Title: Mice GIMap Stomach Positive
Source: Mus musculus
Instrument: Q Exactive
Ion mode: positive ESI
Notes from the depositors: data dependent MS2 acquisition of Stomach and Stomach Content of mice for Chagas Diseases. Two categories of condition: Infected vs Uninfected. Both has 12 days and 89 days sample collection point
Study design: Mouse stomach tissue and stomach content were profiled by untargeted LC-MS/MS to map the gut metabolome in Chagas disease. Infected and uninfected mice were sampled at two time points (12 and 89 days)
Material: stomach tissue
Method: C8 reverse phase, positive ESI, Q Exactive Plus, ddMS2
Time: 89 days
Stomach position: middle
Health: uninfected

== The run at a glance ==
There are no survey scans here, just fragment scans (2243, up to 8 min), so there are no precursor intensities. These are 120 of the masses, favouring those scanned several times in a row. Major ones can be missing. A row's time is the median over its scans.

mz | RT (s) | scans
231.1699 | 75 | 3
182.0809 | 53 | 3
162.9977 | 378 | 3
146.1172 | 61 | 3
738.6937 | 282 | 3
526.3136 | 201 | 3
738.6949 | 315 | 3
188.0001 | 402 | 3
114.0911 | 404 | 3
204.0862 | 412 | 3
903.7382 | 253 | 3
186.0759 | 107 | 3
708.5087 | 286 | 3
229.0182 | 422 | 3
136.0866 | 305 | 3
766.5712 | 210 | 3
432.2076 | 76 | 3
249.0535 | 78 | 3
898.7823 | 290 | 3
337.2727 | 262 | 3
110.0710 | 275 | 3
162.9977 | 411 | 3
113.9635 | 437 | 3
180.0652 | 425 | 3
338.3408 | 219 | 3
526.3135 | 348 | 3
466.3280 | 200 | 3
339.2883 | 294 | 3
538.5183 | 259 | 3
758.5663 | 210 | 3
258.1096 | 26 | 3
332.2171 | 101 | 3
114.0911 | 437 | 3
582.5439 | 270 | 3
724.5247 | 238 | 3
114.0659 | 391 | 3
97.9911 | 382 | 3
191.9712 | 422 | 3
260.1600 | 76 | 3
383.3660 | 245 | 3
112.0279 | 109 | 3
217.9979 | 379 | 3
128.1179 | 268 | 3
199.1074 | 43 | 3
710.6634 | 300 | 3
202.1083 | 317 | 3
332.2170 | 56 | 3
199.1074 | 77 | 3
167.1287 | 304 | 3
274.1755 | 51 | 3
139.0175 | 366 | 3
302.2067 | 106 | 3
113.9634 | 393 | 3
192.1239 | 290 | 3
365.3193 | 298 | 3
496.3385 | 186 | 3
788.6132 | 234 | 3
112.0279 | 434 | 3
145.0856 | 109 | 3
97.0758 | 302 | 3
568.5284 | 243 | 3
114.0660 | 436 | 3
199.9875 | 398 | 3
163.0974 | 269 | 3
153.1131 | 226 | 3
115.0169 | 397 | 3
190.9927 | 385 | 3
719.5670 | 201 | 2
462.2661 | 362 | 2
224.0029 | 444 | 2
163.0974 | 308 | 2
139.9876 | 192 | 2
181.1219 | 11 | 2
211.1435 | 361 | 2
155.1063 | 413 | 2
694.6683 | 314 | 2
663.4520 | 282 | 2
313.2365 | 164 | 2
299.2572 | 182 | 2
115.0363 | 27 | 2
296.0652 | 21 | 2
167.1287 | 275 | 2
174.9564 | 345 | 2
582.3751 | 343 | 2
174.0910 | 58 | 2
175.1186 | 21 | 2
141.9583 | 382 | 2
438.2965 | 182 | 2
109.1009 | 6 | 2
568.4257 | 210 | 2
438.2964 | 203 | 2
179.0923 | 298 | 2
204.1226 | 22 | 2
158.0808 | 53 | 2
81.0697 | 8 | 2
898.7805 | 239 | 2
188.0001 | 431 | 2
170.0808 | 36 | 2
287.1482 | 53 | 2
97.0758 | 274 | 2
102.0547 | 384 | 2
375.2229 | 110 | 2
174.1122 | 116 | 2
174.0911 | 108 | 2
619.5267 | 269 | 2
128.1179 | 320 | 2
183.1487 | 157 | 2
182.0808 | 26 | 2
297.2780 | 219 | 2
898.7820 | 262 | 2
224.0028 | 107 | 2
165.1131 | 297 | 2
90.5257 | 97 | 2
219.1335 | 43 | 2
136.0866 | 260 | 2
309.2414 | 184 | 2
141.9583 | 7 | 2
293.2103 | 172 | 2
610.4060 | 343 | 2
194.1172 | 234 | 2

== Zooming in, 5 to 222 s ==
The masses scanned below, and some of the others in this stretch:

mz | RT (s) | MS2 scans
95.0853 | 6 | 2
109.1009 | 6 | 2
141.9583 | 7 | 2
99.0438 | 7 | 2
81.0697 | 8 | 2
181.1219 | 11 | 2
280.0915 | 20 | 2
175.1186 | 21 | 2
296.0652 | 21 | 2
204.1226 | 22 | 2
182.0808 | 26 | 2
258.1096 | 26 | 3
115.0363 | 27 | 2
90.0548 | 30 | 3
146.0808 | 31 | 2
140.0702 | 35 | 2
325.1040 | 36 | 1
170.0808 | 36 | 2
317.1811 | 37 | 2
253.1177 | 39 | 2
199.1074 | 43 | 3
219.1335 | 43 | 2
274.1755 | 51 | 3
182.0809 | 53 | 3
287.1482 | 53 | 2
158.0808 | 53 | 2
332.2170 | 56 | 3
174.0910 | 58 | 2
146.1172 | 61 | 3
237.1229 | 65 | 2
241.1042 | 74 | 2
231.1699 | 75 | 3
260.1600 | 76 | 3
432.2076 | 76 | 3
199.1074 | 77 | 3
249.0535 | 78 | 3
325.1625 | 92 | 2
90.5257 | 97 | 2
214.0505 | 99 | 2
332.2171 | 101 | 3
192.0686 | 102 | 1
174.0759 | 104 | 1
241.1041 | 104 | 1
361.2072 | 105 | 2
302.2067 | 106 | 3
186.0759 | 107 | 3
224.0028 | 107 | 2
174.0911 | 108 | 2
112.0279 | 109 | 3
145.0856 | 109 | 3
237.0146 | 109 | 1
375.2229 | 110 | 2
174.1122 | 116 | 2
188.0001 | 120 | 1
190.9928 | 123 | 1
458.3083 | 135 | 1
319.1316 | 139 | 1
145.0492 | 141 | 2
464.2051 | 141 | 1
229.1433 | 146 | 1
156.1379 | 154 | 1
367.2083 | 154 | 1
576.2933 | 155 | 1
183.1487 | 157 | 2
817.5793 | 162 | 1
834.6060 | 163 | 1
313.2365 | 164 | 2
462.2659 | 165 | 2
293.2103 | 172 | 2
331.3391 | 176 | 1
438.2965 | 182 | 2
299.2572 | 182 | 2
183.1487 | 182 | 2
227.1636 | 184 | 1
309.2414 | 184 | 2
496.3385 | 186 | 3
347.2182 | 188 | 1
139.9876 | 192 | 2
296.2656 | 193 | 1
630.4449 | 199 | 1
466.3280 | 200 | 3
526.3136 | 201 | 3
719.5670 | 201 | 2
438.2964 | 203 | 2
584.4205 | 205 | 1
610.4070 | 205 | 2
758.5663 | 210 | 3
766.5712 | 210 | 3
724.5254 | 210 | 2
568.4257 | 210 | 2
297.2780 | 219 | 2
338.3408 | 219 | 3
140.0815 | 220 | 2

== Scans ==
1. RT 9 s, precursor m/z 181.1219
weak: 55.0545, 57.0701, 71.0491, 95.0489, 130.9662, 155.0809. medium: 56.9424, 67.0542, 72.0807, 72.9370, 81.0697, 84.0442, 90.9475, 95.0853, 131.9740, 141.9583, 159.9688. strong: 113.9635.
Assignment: Tentative composition C11H17O2+. A better scan would help confirm this. Some main peaks are unassigned, so the spectrum may be mixed.

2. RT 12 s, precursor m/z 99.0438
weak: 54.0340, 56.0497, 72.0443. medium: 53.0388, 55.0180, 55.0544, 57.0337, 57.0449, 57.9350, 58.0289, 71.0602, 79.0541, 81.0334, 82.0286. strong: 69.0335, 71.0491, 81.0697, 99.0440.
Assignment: Ion C5H7O2+, likely [M+H]+ of C5H6O2; structure open. Estimated probability 0.78.
Fragment ions: 99.0440 precursor; 81.0334 C5H5O+ (loss of H2O); 71.0491 C4H7O+ (loss of CO); 69.0335 C4H5O+ (loss of CH2O); 57.0337 C3H5O+ (loss of C2H2O); 55.0544 C4H7+ (loss of CO2); 55.0180 C3H3O+ (loss of C2H4O); 53.0388 C4H5+ (loss of CH2O2)
Possible structures for C5H6O2 [M+H]+ (probability): 0.04 3,3-dimethylcyclopropane-1,2-dione, CC1(C)C(=O)C1=O; 0.04 1-(3-methyloxiren-2-yl)ethanone, CC(=O)C1=C(C)O1; 0.04 CC1C=CC(=O)O1; 0.88 other

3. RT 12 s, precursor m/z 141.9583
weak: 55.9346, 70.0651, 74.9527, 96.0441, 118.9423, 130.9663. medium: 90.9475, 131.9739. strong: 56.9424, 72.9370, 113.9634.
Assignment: Reads as inorganic or metal-containing ion. Estimated probability 0.80.

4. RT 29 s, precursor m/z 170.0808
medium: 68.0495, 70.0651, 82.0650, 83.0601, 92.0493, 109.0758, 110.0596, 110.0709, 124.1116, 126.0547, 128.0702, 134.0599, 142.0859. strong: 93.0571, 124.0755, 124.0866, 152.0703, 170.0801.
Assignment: Ion C8H12NO3+, likely [M+H]+ of C8H11NO3; structure open. Estimated probability 0.78.
Fragment ions: 170.0801 precursor; 152.0703 C8H10NO2+ (loss of H2O); 142.0859 C7H12NO2+ (loss of CO); 134.0599 C8H8NO+ (loss of 2 H2O); 128.0702 C6H10NO2+ (loss of C2H2O); 126.0547 C6H8NO2+ (loss of C2H4O); 124.0755 C7H10NO+ (loss of CH2O2); 110.0596 C6H8NO+ (loss of C2H4O2); 93.0571 C6H7N+•; 92.0493 C6H6N+ (loss of C2H6O3); 82.0650 C5H8N+ (loss of C3H4O3); 70.0651 C4H8N+ (loss of C4H4O3); 68.0495 C4H6N+ (loss of C4H6O3)
Possible structures for C8H11NO3 [M+H]+ (probability): 0.20 pyridoxine, Cc1ncc(CO)c(CO)c1O; 0.80 other

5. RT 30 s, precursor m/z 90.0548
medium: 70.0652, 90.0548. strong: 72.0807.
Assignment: The ion is C3H8NO2+. Some main peaks are unassigned, so the spectrum may be mixed.

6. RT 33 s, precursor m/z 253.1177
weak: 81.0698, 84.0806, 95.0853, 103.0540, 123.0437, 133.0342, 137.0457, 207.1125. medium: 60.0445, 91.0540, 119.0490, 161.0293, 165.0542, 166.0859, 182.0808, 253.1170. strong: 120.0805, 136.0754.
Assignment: Tentatively H-Phe-Ser-OH, NC(Cc1ccccc1)C(=O)NC(CO)C(=O)O or a related isomer (C12H16N2O4, [M+H]+). Estimated probability 0.52. Likely class: Carboxylic acids and derivatives.
Fragment ions: 253.1170 precursor; 182.0808 C9H12NO3+ (loss of C3H5NO); 166.0859 C9H12NO2+ (loss of C3H5NO2); 165.0542 C9H9O3+ (loss of C3H8N2O); 136.0754 C8H10NO+ (loss of C4H7NO3); 120.0805 C8H10N+ (loss of C4H7NO4); 119.0490 C8H7O+ (loss of C4H10N2O3); 103.0540 C8H7+ (loss of C4H10N2O4); 91.0540 C7H7+ (loss of C5H10N2O4); 60.0445 C2H6NO+ (loss of C10H11NO3)
Possible structures for C12H16N2O4 [M+H]+ (probability): 0.40 H-Phe-Ser-OH, NC(Cc1ccccc1)C(=O)NC(CO)C(=O)O; 0.07 CC(N)C(=O)NC(Cc1ccc(O)cc1)C(=O)O; 0.53 other

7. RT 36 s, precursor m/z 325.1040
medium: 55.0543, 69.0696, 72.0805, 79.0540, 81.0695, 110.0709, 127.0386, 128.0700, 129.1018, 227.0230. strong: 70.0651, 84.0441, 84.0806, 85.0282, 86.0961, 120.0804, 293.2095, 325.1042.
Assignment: By mass alone: 129.1018 C6H13N2O+, 128.0700 C6H10NO2+, 127.0386 C6H7O3+, 120.0804 C8H10N+, 110.0709 C5H8N3+, 86.0961 C5H12N+, 85.0282 C4H5O2+, 84.0806 C5H10N+, 84.0441 C4H6NO+, 81.0695 C6H9+, 79.0540 C6H7+, 72.0805 C4H10N+, 70.0651 C4H8N+, 69.0696 C5H9+, 55.0543 C4H7+. No formula scored well. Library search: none.

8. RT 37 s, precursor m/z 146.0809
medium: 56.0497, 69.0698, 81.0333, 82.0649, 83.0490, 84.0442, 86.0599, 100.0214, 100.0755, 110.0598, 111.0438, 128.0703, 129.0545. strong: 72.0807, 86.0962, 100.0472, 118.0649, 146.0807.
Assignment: Tentative composition C6H12NO3+. Estimated probability 0.75.
Fragment ions: 146.0807 precursor; 129.0545 C6H9O3+ (loss of NH3); 128.0703 C6H10NO2+ (loss of H2O); 111.0438 C6H7O2+ (loss of H2O + NH3); 110.0598 C6H8NO+ (loss of 2 H2O); 100.0755 C5H10NO+ (loss of CH2O2); 86.0599 C4H8NO+ (loss of C2H4O2); 84.0442 C4H6NO+ (loss of C2H6O2); 83.0490 C5H7O+ (loss of CH5NO2); 82.0649 C5H8N+ (loss of CH2O2 + H2O); 81.0333 C5H5O+; 72.0807 C4H10N+ (loss of C2H2O3); 69.0698 C5H9+ (loss of CH3NO3); 56.0497 C3H6N+ (loss of C3H6O3)

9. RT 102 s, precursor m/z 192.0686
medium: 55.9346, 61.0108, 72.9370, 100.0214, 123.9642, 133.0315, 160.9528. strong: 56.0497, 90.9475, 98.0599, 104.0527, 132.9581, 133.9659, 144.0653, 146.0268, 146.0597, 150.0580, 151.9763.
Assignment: Likely N-acetyl-dl-methionine, CSCCC(NC(C)=O)C(=O)O (C7H13NO3S, [M+H]+). Estimated probability 0.84. Likely class: Carboxylic acids and derivatives.
Fragment ions: 150.0580 C5H12NO2S+ (loss of C2H2O); 146.0268 C5H8NO2S+ (loss of C2H6O); 144.0653 C6H10NO3+ (loss of CH4S); 133.0315 C5H9O2S+ (loss of C2H5NO); 104.0527 C4H10NS+ (loss of C3H4O3); 100.0214 C4H6NS+ (loss of C3H8O3); 98.0599 C5H8NO+ (loss of C2H6O2S); 61.0108 C2H5S+ (loss of C5H9NO3); 56.0497 C3H6N+ (loss of C4H8O3S)
Possible structures for C7H13NO3S [M+H]+ (probability): 0.84 N-acetyl-dl-methionine, CSCCC(NC(C)=O)C(=O)O; 0.16 other

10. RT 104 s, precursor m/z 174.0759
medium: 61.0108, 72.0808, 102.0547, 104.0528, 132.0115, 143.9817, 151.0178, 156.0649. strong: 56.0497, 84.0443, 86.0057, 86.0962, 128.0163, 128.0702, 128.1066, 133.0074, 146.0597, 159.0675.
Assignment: The ion is C7H12NO4+. May be an in-source fragment.

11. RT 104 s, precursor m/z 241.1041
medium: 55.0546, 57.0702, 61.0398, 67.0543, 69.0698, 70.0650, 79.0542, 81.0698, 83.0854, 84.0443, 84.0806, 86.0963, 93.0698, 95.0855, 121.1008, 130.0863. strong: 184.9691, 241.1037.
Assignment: By mass alone: 95.0855 C7H11+, 86.0963 C5H12N+, 84.0806 C5H10N+, 84.0443 C4H6NO+, 83.0854 C6H11+, 81.0698 C6H9+, 79.0542 C6H7+, 70.0650 C4H8N+, 69.0698 C5H9+, 67.0543 C5H7+, 57.0702 C4H9+, 55.0546 C4H7+. No formula scored well. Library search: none.

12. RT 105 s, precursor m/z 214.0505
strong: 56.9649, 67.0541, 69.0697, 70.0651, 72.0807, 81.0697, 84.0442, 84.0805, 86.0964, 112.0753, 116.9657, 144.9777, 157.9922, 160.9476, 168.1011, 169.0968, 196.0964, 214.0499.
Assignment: Elutes with scan 9, and together they fit one molecule, C7H13NO3S, as [M+H]+ there and [M+Na]+ here. That would make the ion C7H13NNaO3S+.

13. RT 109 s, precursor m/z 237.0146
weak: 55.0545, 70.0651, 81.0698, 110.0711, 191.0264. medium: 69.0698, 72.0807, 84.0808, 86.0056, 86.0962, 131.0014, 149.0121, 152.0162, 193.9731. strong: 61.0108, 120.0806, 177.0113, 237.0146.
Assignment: Tentatively 2-(4,5-dihydro-1,3-thiazol-2-yl)-1,3-benzothiazol-6-ol, Oc1ccc2nc(C3=NCCS3)sc2c1 (C10H8N2OS2, [M+H]+). Estimated probability 0.50. Likely class: Benzothiazoles.
Fragment ions: 237.0146 precursor; 191.0264 C9H7N2OS+ (loss of CH2S); 177.0113 C8H5N2OS+ (loss of C2H4S); 152.0162 C7H6NOS+ (loss of C3H3NS); 86.0056 C3H4NS+ (loss of C7H5NOS); 61.0108 C2H5S+ (loss of C8H4N2OS)
Possible structures for C10H8N2OS2 [M+H]+ (probability): 0.50 2-(4,5-dihydro-1,3-thiazol-2-yl)-1,3-benzothiazol-6-ol, Oc1ccc2nc(C3=NCCS3)sc2c1; 0.04 2-(4,5-dihydro-1,3-thiazol-2-yl)-1,2-benzothiazol-3-one, O=c1c2ccccc2sn1C1=NCCS1; 0.04 2-(4,5-dihydro-1,3-thiazol-2-yl)-1,3-benzothiazol-4-ol, Oc1cccc2sc(C3=NCCS3)nc12; 0.42 other

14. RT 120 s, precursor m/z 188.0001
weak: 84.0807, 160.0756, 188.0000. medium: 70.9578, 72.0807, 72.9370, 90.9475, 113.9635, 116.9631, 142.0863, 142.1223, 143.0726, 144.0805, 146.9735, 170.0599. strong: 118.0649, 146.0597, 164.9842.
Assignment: Probably not a sample metabolite as such: iron adduct ion, FeC5H10NO3+. Estimated probability 0.95.

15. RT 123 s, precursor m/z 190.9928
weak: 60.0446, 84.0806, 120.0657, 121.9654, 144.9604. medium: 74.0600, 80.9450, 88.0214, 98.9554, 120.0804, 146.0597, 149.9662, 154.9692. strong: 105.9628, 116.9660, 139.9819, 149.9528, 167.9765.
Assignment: Reads as inorganic or metal-containing ion. Estimated probability 0.80.

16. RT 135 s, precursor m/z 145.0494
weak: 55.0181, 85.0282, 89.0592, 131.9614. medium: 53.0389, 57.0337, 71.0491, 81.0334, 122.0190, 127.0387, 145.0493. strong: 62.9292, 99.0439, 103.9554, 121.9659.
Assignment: The ion is C6H9O4+. Some main peaks are unassigned, so the spectrum may be mixed.

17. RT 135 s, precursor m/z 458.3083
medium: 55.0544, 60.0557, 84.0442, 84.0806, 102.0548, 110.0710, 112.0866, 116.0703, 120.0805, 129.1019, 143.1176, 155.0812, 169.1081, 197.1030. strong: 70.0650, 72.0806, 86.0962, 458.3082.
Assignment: Ion C20H40N7O5+, likely [M+H]+ of C20H39N7O5; structure open. Estimated probability 0.93.
Fragment ions: 458.3082 precursor; 197.1030 C8H13N4O2+; 169.1081 C7H13N4O+; 155.0812 C7H11N2O2+; 143.1176 C7H15N2O+; 129.1019 C6H13N2O+; 120.0805 C8H10N+; 116.0703 C5H10NO2+; 112.0866 C5H10N3+; 110.0710 C5H8N3+; 102.0548 C4H8NO2+; 86.0962 C5H12N+; 84.0806 C5H10N+; 84.0442 C4H6NO+; 72.0806 C4H10N+; 70.0650 C4H8N+; 55.0544 C4H7+

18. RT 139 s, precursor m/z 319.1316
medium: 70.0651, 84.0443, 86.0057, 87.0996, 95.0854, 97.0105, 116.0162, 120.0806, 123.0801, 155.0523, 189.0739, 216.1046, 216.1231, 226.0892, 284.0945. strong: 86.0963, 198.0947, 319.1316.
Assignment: Mass differences fit H2O + NH3 to 284.0945. By mass alone: 123.0801 C8H11O+, 120.0806 C8H10N+, 95.0854 C7H11+, 86.0963 C5H12N+, 84.0443 C4H6NO+, 70.0651 C4H8N+. Formula candidates: C13H23N2O5S+, score 0.43. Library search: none.

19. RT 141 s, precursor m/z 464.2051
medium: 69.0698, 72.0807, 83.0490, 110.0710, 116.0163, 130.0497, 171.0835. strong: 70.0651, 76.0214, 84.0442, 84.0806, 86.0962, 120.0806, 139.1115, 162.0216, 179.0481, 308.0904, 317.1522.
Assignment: [M+H]+ of C19H33N3O8S; probably 4-hydroxynonenal glutathione, CCCCCC(O)C(CC=O)SCC(NC(=O)CCC(N)C(=O)O)C(=O)NCC(=O)O or a near isomer. Estimated probability 0.83. Likely class: Carboxylic acids and derivatives.
Fragment ions: 317.1522 C14H25N2O4S+ (loss of C5H9NO4); 308.0904 C10H18N3O6S+ (loss of C9H16O2); 171.0835 C9H15OS+; 162.0216 C5H8NO3S+; 139.1115 C9H15O+; 130.0497 C5H8NO3+; 120.0806 C8H10N+; 116.0163 C4H6NOS+; 110.0710 C5H8N3+; 86.0962 C5H12N+; 84.0806 C5H10N+; 84.0442 C4H6NO+; 83.0490 C5H7O+; 76.0214 C2H6NS+; 72.0807 C4H10N+; 70.0651 C4H8N+; 69.0698 C5H9+

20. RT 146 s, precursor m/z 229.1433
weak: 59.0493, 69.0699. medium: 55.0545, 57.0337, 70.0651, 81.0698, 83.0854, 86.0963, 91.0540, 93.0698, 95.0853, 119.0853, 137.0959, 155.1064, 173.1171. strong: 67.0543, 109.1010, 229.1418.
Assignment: By mass alone: 173.1171 C9H17O3+, 155.1064 C9H15O2+, 137.0959 C9H13O+, 109.1010 C8H13+, 95.0853 C7H11+, 93.0698 C7H9+, 86.0963 C5H12N+, 83.0854 C6H11+, 81.0698 C6H9+, 70.0651 C4H8N+, 67.0543 C5H7+, 57.0337 C3H5O+, 55.0545 C4H7+. No formula scored well. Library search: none.

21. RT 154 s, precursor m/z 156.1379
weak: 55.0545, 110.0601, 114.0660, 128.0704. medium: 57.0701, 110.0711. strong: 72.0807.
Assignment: Ion C9H18NO+, likely [M+H]+ of C9H17NO; structure open. Estimated probability 0.85.
Fragment ions: 72.0807 C4H10N+ (loss of C5H8O); 57.0701 C4H9+ (loss of C5H9NO); 55.0545 C4H7+ (loss of C5H11NO)
Possible structures (probability): 0.05 Imagabalin, CCCC(C)CC(N)CC(=O)O as [M+H-H2O]+; 0.03 3-methyl-N-(2-methylprop-2-enyl)butanamide, C=C(C)CNC(=O)CC(C)C as [M+H]+; 0.03 1-pyrrolidin-1-ylpentan-1-one, CCCCC(=O)N1CCCC1 as [M+H]+; 0.89 other

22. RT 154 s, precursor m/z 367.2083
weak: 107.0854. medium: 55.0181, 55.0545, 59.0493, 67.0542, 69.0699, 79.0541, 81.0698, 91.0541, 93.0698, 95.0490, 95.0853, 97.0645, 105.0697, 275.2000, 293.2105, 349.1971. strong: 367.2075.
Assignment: Ion C18H32NaO6+, likely [M+Na]+ of C18H32O6; structure open. Estimated probability 0.76.
Fragment ions: 367.2075 precursor; 349.1971 C18H30NaO5+ (loss of H2O); 293.2105 C18H29O3+; 275.2000 C18H27O2+; 107.0854 C8H11+; 105.0697 C8H9+; 97.0645 C6H9O+; 95.0853 C7H11+; 95.0490 C6H7O+; 93.0698 C7H9+; 91.0541 C7H7+; 81.0698 C6H9+; 79.0541 C6H7+; 69.0699 C5H9+; 67.0542 C5H7+; 59.0493 C3H7O+; 55.0545 C4H7+; 55.0181 C3H3O+

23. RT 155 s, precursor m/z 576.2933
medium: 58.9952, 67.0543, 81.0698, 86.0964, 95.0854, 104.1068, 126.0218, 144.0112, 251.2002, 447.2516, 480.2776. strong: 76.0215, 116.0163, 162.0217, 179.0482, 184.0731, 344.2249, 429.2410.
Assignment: Mass differences fit C5H7NO3 to 447.2516. Formula candidates: C26H46N3O9S+, score 0.82. The first would be C26H45N3O9S as [M+H]+. Under C26H46N3O9S+: peaks explained: 447.2516 C21H39N2O6S+, 429.2410 C21H37N2O5S+, 344.2249 C18H34NO3S+, 251.2002 C16H27O2+, 162.0217 C5H8NO3S+, 144.0112 C5H6NO2S+, 126.0218 C2H8NO3S+, 116.0163 C4H6NOS+, 104.1068 C5H14NO+, 95.0854 C7H11+, 86.0964 C5H12N+, 81.0698 C6H9+, 76.0215 C2H6NS+, 67.0543 C5H7+, 58.9952 C2H3S+. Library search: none.

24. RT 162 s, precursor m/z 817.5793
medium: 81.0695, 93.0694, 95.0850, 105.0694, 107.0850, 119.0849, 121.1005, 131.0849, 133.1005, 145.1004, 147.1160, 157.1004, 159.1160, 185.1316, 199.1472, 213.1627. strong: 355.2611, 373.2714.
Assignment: The ion is C48H81O10+. Estimated probability 1.00. Likely class: Steroids and steroid derivatives.
Fragment ions: 213.1627 C16H21+; 199.1472 C15H19+; 185.1316 C14H17+; 159.1160 C12H15+; 157.1004 C12H13+; 147.1160 C11H15+; 145.1004 C11H13+; 133.1005 C10H13+; 131.0849 C10H11+; 121.1005 C9H13+; 119.0849 C9H11+; 107.0850 C8H11+; 105.0694 C8H9+; 95.0850 C7H11+; 93.0694 C7H9+; 81.0695 C6H9+

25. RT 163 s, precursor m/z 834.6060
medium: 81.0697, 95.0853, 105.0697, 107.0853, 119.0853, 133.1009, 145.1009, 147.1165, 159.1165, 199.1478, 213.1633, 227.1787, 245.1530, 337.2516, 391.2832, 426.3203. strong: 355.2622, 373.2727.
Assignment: Tentatively cholic acid, CC(CCC(=O)O)C1CCC2C3C(O)CC4CC(O)CCC4(C)C3CC(O)C12C (C24H40O5, [2M+NH4]+). Estimated probability 0.52. Likely class: Steroids and steroid derivatives. This ion alone may not settle the call.
Fragment ions: 426.3203 C24H44NO5+; 391.2832 C24H39O4+; 373.2727 C24H37O3+; 355.2622 C24H35O2+; 337.2516 C24H33O+; 245.1530 C16H21O2+; 227.1787 C17H23+; 213.1633 C16H21+; 199.1478 C15H19+; 159.1165 C12H15+; 147.1165 C11H15+; 145.1009 C11H13+; 133.1009 C10H13+; 119.0853 C9H11+; 107.0853 C8H11+; 105.0697 C8H9+; 95.0853 C7H11+; 81.0697 C6H9+

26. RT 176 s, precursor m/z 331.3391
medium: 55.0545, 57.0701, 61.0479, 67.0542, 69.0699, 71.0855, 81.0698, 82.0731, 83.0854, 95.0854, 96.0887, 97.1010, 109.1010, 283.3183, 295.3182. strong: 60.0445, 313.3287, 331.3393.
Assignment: Tentative composition C20H44NO2+. The selected precursor is its M+1 isotope peak. Estimated probability 0.69.

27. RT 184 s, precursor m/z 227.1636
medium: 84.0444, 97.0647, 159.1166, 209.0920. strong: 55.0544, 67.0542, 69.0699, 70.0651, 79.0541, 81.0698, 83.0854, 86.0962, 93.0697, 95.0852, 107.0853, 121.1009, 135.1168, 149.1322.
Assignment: By mass alone: 149.1322 C11H17+, 135.1168 C10H15+, 121.1009 C9H13+, 107.0853 C8H11+, 97.0647 C6H9O+, 95.0852 C7H11+, 93.0697 C7H9+, 83.0854 C6H11+, 81.0698 C6H9+, 79.0541 C6H7+, 69.0699 C5H9+, 67.0542 C5H7+, 55.0544 C4H7+. No formula scored well. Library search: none.

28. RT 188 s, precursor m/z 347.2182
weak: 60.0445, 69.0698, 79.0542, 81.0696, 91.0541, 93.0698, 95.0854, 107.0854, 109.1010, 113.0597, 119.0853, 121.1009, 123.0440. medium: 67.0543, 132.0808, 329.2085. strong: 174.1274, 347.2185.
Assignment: Tentative composition C19H32NaO4+.

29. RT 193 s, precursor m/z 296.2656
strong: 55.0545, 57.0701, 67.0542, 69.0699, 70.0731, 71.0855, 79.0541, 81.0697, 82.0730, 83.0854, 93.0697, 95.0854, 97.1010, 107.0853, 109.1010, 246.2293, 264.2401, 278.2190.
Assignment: Tentatively the lipid FA 18:1;O methyl ester (C19H36O3, [M+H-H2O]+). The selected precursor is its M+1 isotope peak. Estimated probability 0.62.

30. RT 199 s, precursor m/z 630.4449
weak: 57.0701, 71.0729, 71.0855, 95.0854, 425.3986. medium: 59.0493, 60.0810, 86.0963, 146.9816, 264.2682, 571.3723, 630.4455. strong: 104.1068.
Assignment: Probably LPC 24:0, C32H66NO7P, as [M+Na]+. Estimated probability 0.78.
Fragment ions: 630.4455 precursor; 571.3723 C29H57NaO7P+ (loss of C3H9N); 264.2682 C18H34N+; 146.9816 C2H5NaO4P+; 104.1068 C5H14NO+; 86.0963 C5H12N+; 60.0810 C3H10N+; 59.0493 C3H7O+; 57.0701 C4H9+

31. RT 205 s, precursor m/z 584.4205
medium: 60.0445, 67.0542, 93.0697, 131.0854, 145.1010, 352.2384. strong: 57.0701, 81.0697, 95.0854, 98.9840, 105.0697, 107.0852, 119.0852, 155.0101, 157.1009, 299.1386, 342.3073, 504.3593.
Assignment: By mass alone: 157.1009 C12H13+, 145.1010 C11H13+, 131.0854 C10H11+, 119.0852 C9H11+, 107.0852 C8H11+, 105.0697 C8H9+, 95.0854 C7H11+, 93.0697 C7H9+, 81.0697 C6H9+, 67.0542 C5H7+, 60.0445 C2H6NO+, 57.0701 C4H9+. No formula scored well. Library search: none.

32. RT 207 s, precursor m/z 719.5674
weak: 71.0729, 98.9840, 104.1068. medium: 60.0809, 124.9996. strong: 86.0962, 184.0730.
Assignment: Ion C39H80N2O7P+, likely [M+H]+ of C39H79N2O7P; structure open. Estimated probability 0.87.
Fragment ions: 184.0730 C5H15NO4P+; 124.9996 C2H6O4P+; 86.0962 C5H12N+; 60.0809 C3H10N+

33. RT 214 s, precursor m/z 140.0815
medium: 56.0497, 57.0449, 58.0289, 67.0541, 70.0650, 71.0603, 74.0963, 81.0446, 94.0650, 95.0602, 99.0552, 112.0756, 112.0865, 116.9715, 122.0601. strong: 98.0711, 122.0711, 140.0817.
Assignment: Ion C6H10N3O+, likely [M+H]+ of C6H9N3O; structure open. Estimated probability 0.73.
Fragment ions: 140.0817 precursor; 122.0711 C6H8N3+ (loss of H2O); 112.0865 C5H10N3+ (loss of CO); 99.0552 C4H7N2O+ (loss of C2H3N); 98.0711 C4H8N3+ (loss of C2H2O); 95.0602 C5H7N2+ (loss of CH3NO); 81.0446 C4H5N2+ (loss of C2H5NO); 71.0603 C3H7N2+ (loss of C3H3NO); 70.0650 C4H8N+ (loss of C2H2N2O); 67.0541 C5H7+ (loss of CH3N3O); 58.0289 C2H4NO+ (loss of C4H6N2); 57.0449 C2H5N2+ (loss of C4H5NO); 56.0497 C3H6N+ (loss of C3H4N2O)

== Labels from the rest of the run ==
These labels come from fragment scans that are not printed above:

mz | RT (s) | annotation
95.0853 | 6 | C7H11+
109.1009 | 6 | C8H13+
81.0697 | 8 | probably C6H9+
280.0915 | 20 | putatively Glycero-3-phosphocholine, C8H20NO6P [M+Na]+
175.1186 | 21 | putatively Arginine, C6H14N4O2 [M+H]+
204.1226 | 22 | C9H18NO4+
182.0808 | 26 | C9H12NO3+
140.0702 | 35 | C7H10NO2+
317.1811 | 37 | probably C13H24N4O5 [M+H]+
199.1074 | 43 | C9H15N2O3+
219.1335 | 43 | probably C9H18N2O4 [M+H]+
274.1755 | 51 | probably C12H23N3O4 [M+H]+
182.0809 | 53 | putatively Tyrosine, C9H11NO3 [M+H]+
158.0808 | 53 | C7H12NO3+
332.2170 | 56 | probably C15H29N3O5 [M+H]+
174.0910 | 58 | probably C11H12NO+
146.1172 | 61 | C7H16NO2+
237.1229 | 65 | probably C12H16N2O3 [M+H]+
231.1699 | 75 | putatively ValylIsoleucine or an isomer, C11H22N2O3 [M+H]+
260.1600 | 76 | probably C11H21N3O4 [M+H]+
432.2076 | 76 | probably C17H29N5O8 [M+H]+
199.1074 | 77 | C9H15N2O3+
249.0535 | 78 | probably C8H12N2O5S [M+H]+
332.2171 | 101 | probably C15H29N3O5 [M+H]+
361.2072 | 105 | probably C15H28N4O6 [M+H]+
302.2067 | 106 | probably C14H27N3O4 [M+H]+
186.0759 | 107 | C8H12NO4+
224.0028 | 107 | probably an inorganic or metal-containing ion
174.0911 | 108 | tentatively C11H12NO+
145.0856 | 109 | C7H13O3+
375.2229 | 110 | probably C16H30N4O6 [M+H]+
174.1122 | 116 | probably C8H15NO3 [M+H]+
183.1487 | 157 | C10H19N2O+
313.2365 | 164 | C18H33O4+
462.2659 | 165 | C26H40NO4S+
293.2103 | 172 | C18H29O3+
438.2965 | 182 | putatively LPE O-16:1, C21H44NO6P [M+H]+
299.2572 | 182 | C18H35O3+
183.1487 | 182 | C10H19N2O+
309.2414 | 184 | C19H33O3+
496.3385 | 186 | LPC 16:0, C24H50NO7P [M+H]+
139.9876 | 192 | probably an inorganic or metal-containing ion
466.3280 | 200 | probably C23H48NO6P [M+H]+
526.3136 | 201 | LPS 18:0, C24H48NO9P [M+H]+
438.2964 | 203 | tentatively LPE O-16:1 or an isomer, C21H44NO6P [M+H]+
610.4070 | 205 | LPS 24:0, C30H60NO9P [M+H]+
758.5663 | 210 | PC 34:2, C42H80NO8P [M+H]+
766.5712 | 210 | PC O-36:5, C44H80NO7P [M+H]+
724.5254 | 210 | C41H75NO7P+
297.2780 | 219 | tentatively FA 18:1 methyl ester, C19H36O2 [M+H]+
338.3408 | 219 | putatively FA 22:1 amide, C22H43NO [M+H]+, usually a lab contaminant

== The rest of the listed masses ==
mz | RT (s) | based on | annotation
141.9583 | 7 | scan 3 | probably an inorganic or metal-containing ion
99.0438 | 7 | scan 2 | probably C5H6O2 [M+H]+
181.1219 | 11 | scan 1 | tentatively C11H17O2+ (the spectrum may be mixed)
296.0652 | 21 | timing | probably [M+K]+ of the molecule that gives 280.0915 (putatively Glycero-3-phosphocholine)
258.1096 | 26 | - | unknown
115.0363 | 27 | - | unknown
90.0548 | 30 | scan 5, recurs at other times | probably C3H8NO2+ (the spectrum may be mixed) (perhaps background, or a peak's tail)
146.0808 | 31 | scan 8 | tentatively C6H12NO3+
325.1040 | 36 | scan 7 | unknown
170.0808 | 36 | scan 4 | probably C8H11NO3 [M+H]+
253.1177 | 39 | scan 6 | tentatively H-Phe-Ser-OH or an isomer, C12H16N2O4 [M+H]+
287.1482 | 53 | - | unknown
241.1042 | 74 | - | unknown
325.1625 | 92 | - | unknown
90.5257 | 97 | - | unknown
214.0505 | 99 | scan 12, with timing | probably [M+Na]+ of the molecule that gives 192.0686 (likely N-acetyl-dl-methionine)
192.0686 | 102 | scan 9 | likely N-acetyl-dl-methionine, C7H13NO3S [M+H]+
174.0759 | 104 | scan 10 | probably C7H12NO4+
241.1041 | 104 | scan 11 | unknown
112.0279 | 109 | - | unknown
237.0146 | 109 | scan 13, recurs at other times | tentatively 2-(4,5-dihydro-1,3-thiazol-2-yl)-1,3-benzothiazol-6-ol, C10H8N2OS2 [M+H]+ (perhaps background, or a peak's tail)
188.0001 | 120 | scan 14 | probably an iron adduct ion
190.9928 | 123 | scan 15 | probably an inorganic or metal-containing ion
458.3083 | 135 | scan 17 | probably C20H39N7O5 [M+H]+
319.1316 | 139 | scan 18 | unknown
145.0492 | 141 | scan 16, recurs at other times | probably C6H9O4+ (the spectrum may be mixed) (perhaps background, or a peak's tail)
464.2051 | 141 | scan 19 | likely 4-hydroxynonenal glutathione or an isomer, C19H33N3O8S [M+H]+
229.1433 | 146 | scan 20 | unknown
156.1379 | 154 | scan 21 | probably C9H17NO [M+H]+
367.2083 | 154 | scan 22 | probably C18H32O6 [M+Na]+
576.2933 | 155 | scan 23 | unknown
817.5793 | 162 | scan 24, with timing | probably [2M+H]+ of the molecule that gives 834.6060 (tentatively cholic acid)
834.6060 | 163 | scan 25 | tentatively cholic acid, C24H40O5 [2M+NH4]+
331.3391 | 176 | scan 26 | perhaps an isotope peak of C20H44NO2+
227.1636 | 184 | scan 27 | unknown
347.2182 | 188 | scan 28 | tentatively C19H32NaO4+
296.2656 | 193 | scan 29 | perhaps an isotope peak of C19H35O2+
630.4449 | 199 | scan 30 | likely LPC 24:0, C32H66NO7P [M+Na]+
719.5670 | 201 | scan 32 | probably C39H79N2O7P [M+H]+
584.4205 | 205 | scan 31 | unknown
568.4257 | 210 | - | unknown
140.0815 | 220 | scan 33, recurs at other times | probably C6H9N3O [M+H]+ (perhaps background, or a peak's tail)

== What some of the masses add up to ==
- At 20 s, 2 masses probably come from one molecule, putatively Glycero-3-phosphocholine (C8H20NO6P): 280.0915 [M+Na]+ and 296.0652 [M+K]+.
- At 102 s, 2 masses probably come from one molecule, likely N-acetyl-dl-methionine (C7H13NO3S): 192.0686 [M+H]+ and 214.0505 [M+Na]+.
- At 163 s, 2 masses probably come from one molecule, tentatively cholic acid (C24H40O5): 834.6060 [2M+NH4]+ and 817.5793 [2M+H]+.